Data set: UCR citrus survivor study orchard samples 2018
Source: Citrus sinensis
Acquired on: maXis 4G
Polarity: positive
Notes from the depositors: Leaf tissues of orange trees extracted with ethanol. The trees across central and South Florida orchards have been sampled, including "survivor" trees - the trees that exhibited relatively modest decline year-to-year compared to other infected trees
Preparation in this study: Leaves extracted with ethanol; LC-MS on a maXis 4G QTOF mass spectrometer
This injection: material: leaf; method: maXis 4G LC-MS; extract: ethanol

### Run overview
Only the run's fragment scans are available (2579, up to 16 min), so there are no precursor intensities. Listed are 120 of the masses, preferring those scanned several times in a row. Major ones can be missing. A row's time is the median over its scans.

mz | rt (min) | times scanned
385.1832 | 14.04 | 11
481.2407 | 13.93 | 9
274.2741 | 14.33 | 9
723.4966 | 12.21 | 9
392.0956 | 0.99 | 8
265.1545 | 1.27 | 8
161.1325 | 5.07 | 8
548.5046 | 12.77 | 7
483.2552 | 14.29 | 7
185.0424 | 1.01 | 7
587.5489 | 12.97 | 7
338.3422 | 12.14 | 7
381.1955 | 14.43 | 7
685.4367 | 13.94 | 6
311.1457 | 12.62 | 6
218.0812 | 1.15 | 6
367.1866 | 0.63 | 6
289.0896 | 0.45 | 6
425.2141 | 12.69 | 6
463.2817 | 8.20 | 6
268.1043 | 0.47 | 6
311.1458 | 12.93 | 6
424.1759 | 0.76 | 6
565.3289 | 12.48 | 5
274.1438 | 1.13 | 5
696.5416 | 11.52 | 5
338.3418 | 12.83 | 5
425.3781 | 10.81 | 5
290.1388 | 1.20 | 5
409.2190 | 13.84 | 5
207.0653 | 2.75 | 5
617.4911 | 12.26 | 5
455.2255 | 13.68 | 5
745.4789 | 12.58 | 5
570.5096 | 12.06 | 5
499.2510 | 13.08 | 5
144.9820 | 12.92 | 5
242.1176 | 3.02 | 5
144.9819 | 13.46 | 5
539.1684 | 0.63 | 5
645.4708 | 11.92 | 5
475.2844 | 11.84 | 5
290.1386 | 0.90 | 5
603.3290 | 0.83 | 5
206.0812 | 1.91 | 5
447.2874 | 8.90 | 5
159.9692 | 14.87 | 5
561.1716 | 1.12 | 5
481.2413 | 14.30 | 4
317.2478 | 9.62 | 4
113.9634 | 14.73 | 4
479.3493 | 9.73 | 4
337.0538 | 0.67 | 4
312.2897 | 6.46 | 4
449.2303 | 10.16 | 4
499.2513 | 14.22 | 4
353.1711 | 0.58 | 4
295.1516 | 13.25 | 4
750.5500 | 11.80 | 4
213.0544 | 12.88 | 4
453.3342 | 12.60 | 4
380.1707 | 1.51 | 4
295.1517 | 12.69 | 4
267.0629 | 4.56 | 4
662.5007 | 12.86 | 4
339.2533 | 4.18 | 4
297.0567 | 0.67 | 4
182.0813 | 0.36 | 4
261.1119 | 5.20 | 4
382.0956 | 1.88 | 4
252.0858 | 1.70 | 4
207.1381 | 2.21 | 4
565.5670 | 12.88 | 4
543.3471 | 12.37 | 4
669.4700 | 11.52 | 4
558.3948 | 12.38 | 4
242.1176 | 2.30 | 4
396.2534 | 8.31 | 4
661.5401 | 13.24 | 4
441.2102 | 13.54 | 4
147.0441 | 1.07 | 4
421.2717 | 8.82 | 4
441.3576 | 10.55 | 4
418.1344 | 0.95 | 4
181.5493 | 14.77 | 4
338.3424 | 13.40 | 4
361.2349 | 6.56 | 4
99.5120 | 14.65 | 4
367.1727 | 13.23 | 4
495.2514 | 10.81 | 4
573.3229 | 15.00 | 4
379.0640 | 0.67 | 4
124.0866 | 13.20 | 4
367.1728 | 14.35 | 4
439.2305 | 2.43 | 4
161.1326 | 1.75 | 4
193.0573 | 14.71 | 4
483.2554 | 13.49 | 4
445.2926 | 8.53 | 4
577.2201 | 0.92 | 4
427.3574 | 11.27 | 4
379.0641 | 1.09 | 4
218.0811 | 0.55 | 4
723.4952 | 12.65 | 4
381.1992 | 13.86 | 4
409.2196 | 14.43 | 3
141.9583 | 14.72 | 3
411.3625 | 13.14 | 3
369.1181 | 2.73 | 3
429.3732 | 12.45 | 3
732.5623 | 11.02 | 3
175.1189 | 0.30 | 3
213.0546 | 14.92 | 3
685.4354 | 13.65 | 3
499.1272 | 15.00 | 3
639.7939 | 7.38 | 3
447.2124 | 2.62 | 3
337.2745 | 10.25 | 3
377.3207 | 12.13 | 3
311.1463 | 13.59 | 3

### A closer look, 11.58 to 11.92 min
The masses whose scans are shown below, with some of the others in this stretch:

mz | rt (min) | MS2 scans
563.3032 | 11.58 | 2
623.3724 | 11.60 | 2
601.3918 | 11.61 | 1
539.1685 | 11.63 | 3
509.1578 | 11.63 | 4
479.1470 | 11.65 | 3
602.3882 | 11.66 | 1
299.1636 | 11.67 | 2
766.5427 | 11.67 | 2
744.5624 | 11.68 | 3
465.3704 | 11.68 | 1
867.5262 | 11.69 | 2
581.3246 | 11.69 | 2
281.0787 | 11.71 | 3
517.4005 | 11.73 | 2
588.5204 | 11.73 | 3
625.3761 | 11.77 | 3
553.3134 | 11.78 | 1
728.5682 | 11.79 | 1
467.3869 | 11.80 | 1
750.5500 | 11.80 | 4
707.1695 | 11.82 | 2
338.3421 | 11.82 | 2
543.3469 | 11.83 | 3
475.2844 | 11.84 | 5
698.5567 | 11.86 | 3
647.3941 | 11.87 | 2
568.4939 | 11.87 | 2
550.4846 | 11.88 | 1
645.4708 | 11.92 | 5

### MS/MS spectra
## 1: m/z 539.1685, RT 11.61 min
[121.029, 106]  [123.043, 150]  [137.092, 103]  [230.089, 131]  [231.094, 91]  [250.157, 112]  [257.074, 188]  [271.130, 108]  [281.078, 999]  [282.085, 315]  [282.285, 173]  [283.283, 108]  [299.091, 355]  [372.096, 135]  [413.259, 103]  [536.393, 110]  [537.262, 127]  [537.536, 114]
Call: Ion formula probably C30H28NaO8+. (p = 0.63).
Assigned peaks: m/z 372.096 C21H17NaO5+• | m/z 299.091 C17H15O5+ | m/z 282.085 C15H15NaO4+• | m/z 281.078 C15H14NaO4+ | m/z 271.130 C15H20NaO3+ | m/z 123.043 C7H7O2+ | m/z 121.029 C7H5O2+

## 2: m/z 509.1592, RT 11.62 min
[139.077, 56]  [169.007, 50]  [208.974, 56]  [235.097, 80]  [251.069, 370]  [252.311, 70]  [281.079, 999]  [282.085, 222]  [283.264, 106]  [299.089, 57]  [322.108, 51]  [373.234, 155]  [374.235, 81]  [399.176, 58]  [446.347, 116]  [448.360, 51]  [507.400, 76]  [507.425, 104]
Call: Candidate ion formulas, none certain: C23H29N2O9S+, score 0.09. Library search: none.

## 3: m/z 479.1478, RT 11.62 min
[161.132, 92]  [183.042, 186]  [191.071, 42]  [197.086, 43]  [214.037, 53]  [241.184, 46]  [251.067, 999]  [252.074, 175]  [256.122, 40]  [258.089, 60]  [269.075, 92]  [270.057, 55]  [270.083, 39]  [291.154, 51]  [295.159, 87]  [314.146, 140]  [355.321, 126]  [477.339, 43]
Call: Ion formula probably C28H24NaO6+. This scan alone may not settle the call. (p = 0.87).
Assigned peaks: m/z 251.067 C14H12NaO3+ | m/z 183.042 C10H8NaO2+ | m/z 161.132 C12H17+

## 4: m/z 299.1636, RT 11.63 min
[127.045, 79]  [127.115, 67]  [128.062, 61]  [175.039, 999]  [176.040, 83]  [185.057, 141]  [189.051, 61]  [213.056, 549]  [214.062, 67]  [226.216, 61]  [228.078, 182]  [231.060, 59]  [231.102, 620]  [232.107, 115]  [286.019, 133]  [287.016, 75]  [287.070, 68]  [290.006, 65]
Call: C19H23O3+; most likely C19H22O3 as [M+H]+. No structure assigned. (p = 0.71).
Assigned peaks: m/z 231.102 C14H15O3+ loss of C5H8 | m/z 228.078 C14H12O3+• | m/z 175.039 C10H7O3+ loss of C9H16
Chance of each structure for C19H22O3 [M+H]+: 8-(3',3'-dimethylallyl)-7-(3',3'-dimethylallyloxy)coumarin, CC(C)=CCOc1ccc2ccc(=O)oc2c1CC=C(C)C 0.09 | 7-(3-methylbut-1-enoxy)-8-(3-methylbut-1-enyl)chromen-2-one, CC(C)C=COc1ccc2ccc(=O)oc2c1C=CC(C)C 0.04 | other 0.87

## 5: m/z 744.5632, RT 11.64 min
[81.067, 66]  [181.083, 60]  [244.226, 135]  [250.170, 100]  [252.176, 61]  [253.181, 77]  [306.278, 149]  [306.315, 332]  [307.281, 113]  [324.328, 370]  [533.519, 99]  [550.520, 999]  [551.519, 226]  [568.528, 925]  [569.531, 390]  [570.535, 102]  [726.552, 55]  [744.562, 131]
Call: C41H78NO10+; most likely C41H77NO10 as [M+H]+. No structure assigned. (p = 0.86).
Assigned peaks: m/z 744.562 C41H78NO10+ precursor | m/z 726.552 C41H76NO9+ loss of H2O | m/z 568.528 C35H70NO4+ loss of C6H8O6 | m/z 551.519 C39H67O+ | m/z 550.520 C35H68NO3+ loss of C6H10O7 | m/z 324.328 C21H42NO+ | m/z 306.315 C21H40N+ | m/z 306.278 C20H36NO+ | m/z 253.181 C15H25O3+ | m/z 252.176 C18H22N+ | m/z 250.170 C19H22+•

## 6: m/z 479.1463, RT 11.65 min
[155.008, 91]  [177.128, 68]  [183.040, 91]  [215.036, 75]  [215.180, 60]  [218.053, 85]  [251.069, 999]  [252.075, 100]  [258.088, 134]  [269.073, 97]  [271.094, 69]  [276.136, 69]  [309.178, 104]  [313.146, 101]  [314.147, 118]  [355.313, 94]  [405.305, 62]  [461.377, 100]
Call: Composition C28H24NaO6+; not identified further. This scan alone may not settle the call. (p = 0.97).
Assigned peaks: m/z 271.094 C14H16NaO4+ | m/z 258.088 C15H14O4+• | m/z 251.069 C14H12NaO3+ | m/z 177.128 C12H17O+

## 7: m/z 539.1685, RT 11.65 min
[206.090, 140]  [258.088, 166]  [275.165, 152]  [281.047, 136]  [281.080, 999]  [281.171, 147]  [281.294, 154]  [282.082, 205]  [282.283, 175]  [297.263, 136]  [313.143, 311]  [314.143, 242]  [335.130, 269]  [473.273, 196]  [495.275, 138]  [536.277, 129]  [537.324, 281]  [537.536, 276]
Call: Ion formula probably C30H28NaO8+. This scan alone may not settle the call. Much of the strong signal is not assigned to this ion.

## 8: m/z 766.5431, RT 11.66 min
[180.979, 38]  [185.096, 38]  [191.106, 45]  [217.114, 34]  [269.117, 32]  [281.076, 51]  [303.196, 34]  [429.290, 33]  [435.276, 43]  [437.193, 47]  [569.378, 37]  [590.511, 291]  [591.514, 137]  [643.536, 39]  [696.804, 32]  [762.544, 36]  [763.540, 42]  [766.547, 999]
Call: Comes out with scan 5, and together they fit one molecule, C41H77NO10, as [M+H]+ there and [M+Na]+ here. Tentatively CCCCCC=CCCCCCCCCCC(O)C(COC1OC(C(=O)O)C(O)C(O)C1O)NC(=O)C(O)CCCCCCCCCCCCCC or a related isomer (C41H77NO10, [M+Na]+). Another ion of the same compound would help confirm this. (p = 0.51).
Assigned peaks: m/z 766.547 C41H77NNaO10+ precursor | m/z 590.511 C35H69NNaO4+ loss of C6H8O6 | m/z 303.196 C19H27O3+ | m/z 269.117 C17H17O3+ | m/z 191.106 C12H15O2+ | m/z 185.096 C13H13O+

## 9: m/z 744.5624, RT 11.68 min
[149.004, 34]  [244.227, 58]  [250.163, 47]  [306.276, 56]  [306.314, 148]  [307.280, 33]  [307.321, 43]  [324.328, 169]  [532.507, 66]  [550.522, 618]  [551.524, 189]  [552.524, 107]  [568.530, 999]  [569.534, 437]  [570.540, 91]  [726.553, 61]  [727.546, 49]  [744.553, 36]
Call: Elutes with scan 8, and together they fit one molecule, C41H77NO10, as [M+Na]+ there and [M+H]+ here. That would make the ion C41H78NO10+.
Assigned peaks: m/z 744.553 C41H78NO10+ precursor | m/z 726.553 C41H76NO9+ loss of H2O | m/z 568.530 C35H70NO4+ loss of C6H8O6 | m/z 550.522 C35H68NO3+ loss of C6H10O7 | m/z 532.507 C35H66NO2+ | m/z 244.227 C14H30NO2+

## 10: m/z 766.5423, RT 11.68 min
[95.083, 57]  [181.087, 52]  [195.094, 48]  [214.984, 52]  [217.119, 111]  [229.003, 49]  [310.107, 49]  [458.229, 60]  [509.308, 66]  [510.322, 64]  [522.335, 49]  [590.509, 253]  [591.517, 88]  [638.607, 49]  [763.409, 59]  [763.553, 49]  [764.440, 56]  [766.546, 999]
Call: Appears at about the same time as scan 5, and together they fit one molecule, C41H77NO10, as [M+H]+ there and [M+Na]+ here. That would make the ion C41H77NNaO10+.

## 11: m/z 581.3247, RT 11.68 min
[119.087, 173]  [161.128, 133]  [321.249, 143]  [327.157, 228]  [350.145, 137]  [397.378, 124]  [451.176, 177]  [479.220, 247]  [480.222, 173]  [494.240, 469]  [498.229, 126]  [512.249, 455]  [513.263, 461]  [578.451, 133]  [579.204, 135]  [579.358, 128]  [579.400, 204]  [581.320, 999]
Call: Mass differences fit C5H8 to 513.263. By mass alone: 161.128 C7H17N2O2+. No formula scored well. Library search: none.

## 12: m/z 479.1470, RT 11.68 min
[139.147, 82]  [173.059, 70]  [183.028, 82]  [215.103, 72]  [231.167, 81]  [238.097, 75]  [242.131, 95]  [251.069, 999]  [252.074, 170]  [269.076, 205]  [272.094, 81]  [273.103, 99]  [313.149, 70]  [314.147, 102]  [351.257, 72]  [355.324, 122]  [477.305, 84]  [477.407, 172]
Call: Composition C28H24NaO6+; not identified further. This scan alone may not settle the call. (p = 0.96).
Assigned peaks: m/z 251.069 C14H12NaO3+ | m/z 183.028 C8H7O5+ | m/z 173.059 C11H9O2+

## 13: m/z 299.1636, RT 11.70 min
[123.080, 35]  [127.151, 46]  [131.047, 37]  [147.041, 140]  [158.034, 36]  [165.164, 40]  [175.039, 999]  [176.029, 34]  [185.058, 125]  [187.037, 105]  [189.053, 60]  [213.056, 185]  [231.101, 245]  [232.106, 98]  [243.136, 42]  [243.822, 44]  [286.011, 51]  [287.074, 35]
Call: C19H23O3+; most likely C19H22O3 as [M+H]+. No structure assigned. (p = 0.86).
Assigned peaks: m/z 231.101 C14H15O3+ loss of C5H8 | m/z 175.039 C10H7O3+ loss of C9H16
Chance of each structure for C19H22O3 [M+H]+: 8-(3',3'-dimethylallyl)-7-(3',3'-dimethylallyloxy)coumarin, CC(C)=CCOc1ccc2ccc(=O)oc2c1CC=C(C)C 0.16 | 7-(3-methylbut-2-enoxy)-6-(3-methylbut-2-enyl)chromen-2-one, CC(C)=CCOc1cc2oc(=O)ccc2cc1CC=C(C)C 0.05 | 3-[(2E)-3,7-dimethylocta-2,6-dienyl]-4-hydroxychromen-2-one, CC(C)=CCCC(C)=CCc1c(O)c2ccccc2oc1=O 0.05 | other 0.74

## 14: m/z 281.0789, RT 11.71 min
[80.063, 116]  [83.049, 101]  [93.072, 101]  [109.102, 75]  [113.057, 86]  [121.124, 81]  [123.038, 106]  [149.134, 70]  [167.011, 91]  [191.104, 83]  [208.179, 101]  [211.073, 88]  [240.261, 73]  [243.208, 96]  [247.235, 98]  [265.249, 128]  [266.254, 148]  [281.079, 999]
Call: By mass alone: 109.102 C8H13+, 83.049 C5H7O+. No formula scored well. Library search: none.

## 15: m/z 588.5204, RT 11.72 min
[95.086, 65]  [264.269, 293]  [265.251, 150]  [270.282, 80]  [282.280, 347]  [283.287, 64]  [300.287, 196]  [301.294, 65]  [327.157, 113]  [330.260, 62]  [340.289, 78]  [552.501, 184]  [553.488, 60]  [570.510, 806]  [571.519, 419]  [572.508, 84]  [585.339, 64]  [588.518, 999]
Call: Ion formula probably C34H70NO6+. This scan alone may not settle the call. (p = 0.82).
Assigned peaks: m/z 588.518 C34H70NO6+ precursor | m/z 570.510 C34H68NO5+ loss of H2O | m/z 552.501 C34H66NO4+ loss of 2 H2O | m/z 282.280 C18H36NO+ | m/z 264.269 C18H34N+ | m/z 95.086 C7H11+

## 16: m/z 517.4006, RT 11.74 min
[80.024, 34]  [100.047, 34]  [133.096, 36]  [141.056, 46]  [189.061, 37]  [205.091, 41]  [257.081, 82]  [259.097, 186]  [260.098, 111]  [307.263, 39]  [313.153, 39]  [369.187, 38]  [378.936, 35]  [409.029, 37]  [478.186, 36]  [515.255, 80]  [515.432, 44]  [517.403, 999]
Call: By mass alone: 133.096 C5H13N2O2+, 80.024 C3H2N3+. No formula scored well. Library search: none.

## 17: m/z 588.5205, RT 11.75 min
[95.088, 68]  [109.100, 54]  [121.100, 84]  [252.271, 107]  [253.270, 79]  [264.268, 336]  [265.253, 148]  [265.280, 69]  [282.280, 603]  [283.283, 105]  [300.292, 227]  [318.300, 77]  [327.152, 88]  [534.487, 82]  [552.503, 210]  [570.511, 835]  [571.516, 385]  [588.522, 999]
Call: Tentatively the lipid Cer 34:0;O5 (C34H69NO6, [M+H]+). (p = 0.79).
Assigned peaks: m/z 588.522 C34H70NO6+ precursor | m/z 570.511 C34H68NO5+ loss of H2O | m/z 534.487 C34H64NO3+ loss of 3 H2O | m/z 318.300 C18H40NO3+ | m/z 282.280 C18H36NO+ | m/z 265.253 C18H33O+ | m/z 264.268 C18H34N+

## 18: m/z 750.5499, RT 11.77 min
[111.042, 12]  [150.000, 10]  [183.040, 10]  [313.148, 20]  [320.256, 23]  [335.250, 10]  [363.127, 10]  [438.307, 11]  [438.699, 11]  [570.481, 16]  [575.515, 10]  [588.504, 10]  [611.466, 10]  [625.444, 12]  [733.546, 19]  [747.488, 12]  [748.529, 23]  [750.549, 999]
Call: Composition C41H77NNaO9+; not identified further. Another ion of the same compound would help confirm this.

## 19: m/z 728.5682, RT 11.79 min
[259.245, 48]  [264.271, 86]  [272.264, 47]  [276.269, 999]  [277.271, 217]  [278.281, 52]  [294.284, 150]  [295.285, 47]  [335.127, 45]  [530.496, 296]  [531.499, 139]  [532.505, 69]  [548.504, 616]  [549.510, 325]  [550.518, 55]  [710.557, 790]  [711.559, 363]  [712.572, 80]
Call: Lipid HexCer 35:2;O3 (C41H77NO9, [M+H]+); chains and positions are not fixed. (p = 0.96).
Assigned peaks: m/z 710.557 C41H76NO8+ loss of H2O | m/z 550.518 C35H68NO3+ loss of C6H10O6 | m/z 548.504 C35H66NO3+ loss of C6H12O6 | m/z 530.496 C35H64NO2+ loss of C6H14O7 | m/z 276.269 C19H34N+

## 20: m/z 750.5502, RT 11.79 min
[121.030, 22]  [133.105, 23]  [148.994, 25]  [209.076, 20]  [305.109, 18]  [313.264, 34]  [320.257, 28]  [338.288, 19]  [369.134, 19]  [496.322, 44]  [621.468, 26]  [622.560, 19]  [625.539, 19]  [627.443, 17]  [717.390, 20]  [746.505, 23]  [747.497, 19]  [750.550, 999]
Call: Elutes with scan 19, and together they fit one molecule, C41H77NO9, as [M+H]+ there and [M+Na]+ here. That would make the ion C41H77NNaO9+.

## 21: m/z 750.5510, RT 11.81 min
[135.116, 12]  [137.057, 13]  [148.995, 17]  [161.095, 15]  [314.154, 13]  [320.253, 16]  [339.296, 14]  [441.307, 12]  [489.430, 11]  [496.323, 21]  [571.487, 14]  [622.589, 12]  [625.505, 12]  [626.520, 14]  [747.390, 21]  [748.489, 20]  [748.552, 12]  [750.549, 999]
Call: Comes out with scan 19, and the two masses fit one molecule, C41H77NO9, as [M+H]+ there and [M+Na]+ here. So this ion is probably C41H77NNaO9+.

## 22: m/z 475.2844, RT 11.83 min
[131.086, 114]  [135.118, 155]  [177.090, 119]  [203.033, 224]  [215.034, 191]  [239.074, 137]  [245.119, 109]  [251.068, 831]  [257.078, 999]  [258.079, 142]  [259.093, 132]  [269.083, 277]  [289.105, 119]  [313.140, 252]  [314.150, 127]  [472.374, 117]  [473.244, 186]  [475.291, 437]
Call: By mass alone: 135.118 C10H15+, 131.086 C10H11+. No formula scored well. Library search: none.

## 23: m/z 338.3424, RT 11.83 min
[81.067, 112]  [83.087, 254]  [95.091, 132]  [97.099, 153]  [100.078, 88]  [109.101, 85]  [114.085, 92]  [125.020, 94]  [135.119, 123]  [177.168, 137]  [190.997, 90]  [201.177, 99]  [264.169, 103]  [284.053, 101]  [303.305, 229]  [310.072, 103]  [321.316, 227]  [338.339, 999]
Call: Mass differences fit NH3 to 321.316, H2O + NH3 to 303.305. By mass alone: 109.101 C8H13+. No formula scored well. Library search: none.

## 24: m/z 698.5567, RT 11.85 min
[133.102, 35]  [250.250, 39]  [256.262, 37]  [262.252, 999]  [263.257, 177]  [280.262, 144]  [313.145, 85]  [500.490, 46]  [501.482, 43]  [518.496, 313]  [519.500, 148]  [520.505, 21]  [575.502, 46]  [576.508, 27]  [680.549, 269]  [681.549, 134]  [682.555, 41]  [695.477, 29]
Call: C40H76NO8+; most likely C40H75NO8 as [M+H]+. No structure assigned. (p = 0.96).
Assigned peaks: m/z 680.549 C40H74NO7+ loss of H2O | m/z 575.502 C37H67O4+ loss of C3H9NO4 | m/z 518.496 C34H64NO2+ loss of C6H12O6 | m/z 262.252 C18H32N+

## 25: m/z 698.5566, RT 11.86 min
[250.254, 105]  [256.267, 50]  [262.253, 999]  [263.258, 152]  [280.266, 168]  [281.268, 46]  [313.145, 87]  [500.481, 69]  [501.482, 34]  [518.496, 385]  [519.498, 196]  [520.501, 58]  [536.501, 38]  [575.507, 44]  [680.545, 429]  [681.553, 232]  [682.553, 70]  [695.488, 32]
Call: C40H76NO8+; most likely C40H75NO8 as [M+H]+. No structure assigned. (p = 0.95). Class: Sphingolipids.
Assigned peaks: m/z 681.553 C40H75NO7+• | m/z 680.545 C40H74NO7+ loss of H2O | m/z 518.496 C34H64NO2+ loss of C6H12O6 | m/z 500.481 C34H62NO+ loss of C6H14O7 | m/z 313.145 C19H21O4+ | m/z 262.253 C18H32N+ | m/z 250.254 C17H32N+

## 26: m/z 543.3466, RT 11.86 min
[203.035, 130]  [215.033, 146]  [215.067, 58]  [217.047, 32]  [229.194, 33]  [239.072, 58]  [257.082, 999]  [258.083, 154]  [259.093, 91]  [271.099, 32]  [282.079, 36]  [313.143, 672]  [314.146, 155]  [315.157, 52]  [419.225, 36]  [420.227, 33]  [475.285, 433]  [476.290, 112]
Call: Mass differences fit C5H8 to 475.285. Candidate ion formulas, none certain: C28H51N2O6S+, score 0.33. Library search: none.

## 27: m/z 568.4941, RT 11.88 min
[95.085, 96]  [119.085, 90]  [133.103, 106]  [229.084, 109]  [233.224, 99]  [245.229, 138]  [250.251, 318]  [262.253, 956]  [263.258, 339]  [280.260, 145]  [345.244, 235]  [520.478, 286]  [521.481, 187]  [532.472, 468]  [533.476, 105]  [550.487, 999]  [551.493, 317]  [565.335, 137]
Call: Composition C34H66NO5+; not identified further. This scan alone may not settle the call.

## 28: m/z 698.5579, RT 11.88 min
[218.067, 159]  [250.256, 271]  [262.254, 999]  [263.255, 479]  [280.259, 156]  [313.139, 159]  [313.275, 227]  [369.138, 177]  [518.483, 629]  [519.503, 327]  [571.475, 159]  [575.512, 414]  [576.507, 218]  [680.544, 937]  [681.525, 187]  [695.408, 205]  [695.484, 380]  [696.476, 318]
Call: C40H76NO8+; most likely C40H75NO8 as [M+H]+. No structure assigned.

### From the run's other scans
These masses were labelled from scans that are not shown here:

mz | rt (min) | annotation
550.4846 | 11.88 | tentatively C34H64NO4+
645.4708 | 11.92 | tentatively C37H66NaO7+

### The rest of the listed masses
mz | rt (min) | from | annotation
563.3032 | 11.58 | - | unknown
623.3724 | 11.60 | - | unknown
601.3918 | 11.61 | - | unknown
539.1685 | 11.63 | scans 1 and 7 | tentatively C30H28NaO8+
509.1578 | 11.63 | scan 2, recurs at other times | unknown (perhaps background, or a peak's tail)
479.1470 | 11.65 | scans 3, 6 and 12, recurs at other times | tentatively C28H24NaO6+ (perhaps background, or a peak's tail)
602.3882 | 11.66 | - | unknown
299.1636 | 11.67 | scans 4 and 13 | probably C19H22O3 [M+H]+
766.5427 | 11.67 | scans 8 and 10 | tentatively CCCCCC=CCCCCCCCCCC(O)C(COC1OC(C(=O)O)C(O)C(O)C1O)NC(=O)C(O)CCCCCCCCCCCCCC or an isomer, C41H77NO10 [M+Na]+
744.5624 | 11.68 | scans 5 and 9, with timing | probably [M+H]+ of the molecule that gives 766.5427 (C41H77NO10)
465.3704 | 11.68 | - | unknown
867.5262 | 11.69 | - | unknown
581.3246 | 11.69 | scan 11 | unknown
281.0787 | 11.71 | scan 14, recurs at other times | unknown (perhaps background, or a peak's tail)
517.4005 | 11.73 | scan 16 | unknown
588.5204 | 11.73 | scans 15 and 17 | tentatively Cer 34:0;O5, C34H69NO6 [M+H]+
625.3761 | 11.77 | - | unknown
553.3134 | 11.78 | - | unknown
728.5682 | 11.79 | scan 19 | HexCer 35:2;O3, C41H77NO9 [M+H]+
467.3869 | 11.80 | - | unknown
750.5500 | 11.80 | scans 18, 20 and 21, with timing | probably [M+Na]+ of the molecule that gives 728.5682 (HexCer 35:2;O3)
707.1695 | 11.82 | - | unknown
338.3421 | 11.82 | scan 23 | unknown
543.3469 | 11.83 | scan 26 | unknown
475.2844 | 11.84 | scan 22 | unknown
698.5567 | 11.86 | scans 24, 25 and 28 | probably C40H75NO8 [M+H]+
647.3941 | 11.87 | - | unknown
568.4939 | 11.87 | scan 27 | probably C34H66NO5+

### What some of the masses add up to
- At 11.67 min, 2 masses probably come from one molecule, tentatively CCCCCC=CCCCCCCCCCC(O)C(COC1OC(C(=O)O)C(O)C(O)C1O)NC(=O)C(O)CCCCCCCCCCCCCC or an isomer (C41H77NO10): 766.5427 [M+Na]+ and 744.5624 [M+H]+.
- At 11.79 min, 2 masses probably come from one molecule, HexCer 35:2;O3 (C41H77NO9): 728.5682 [M+H]+ and 750.5500 [M+Na]+.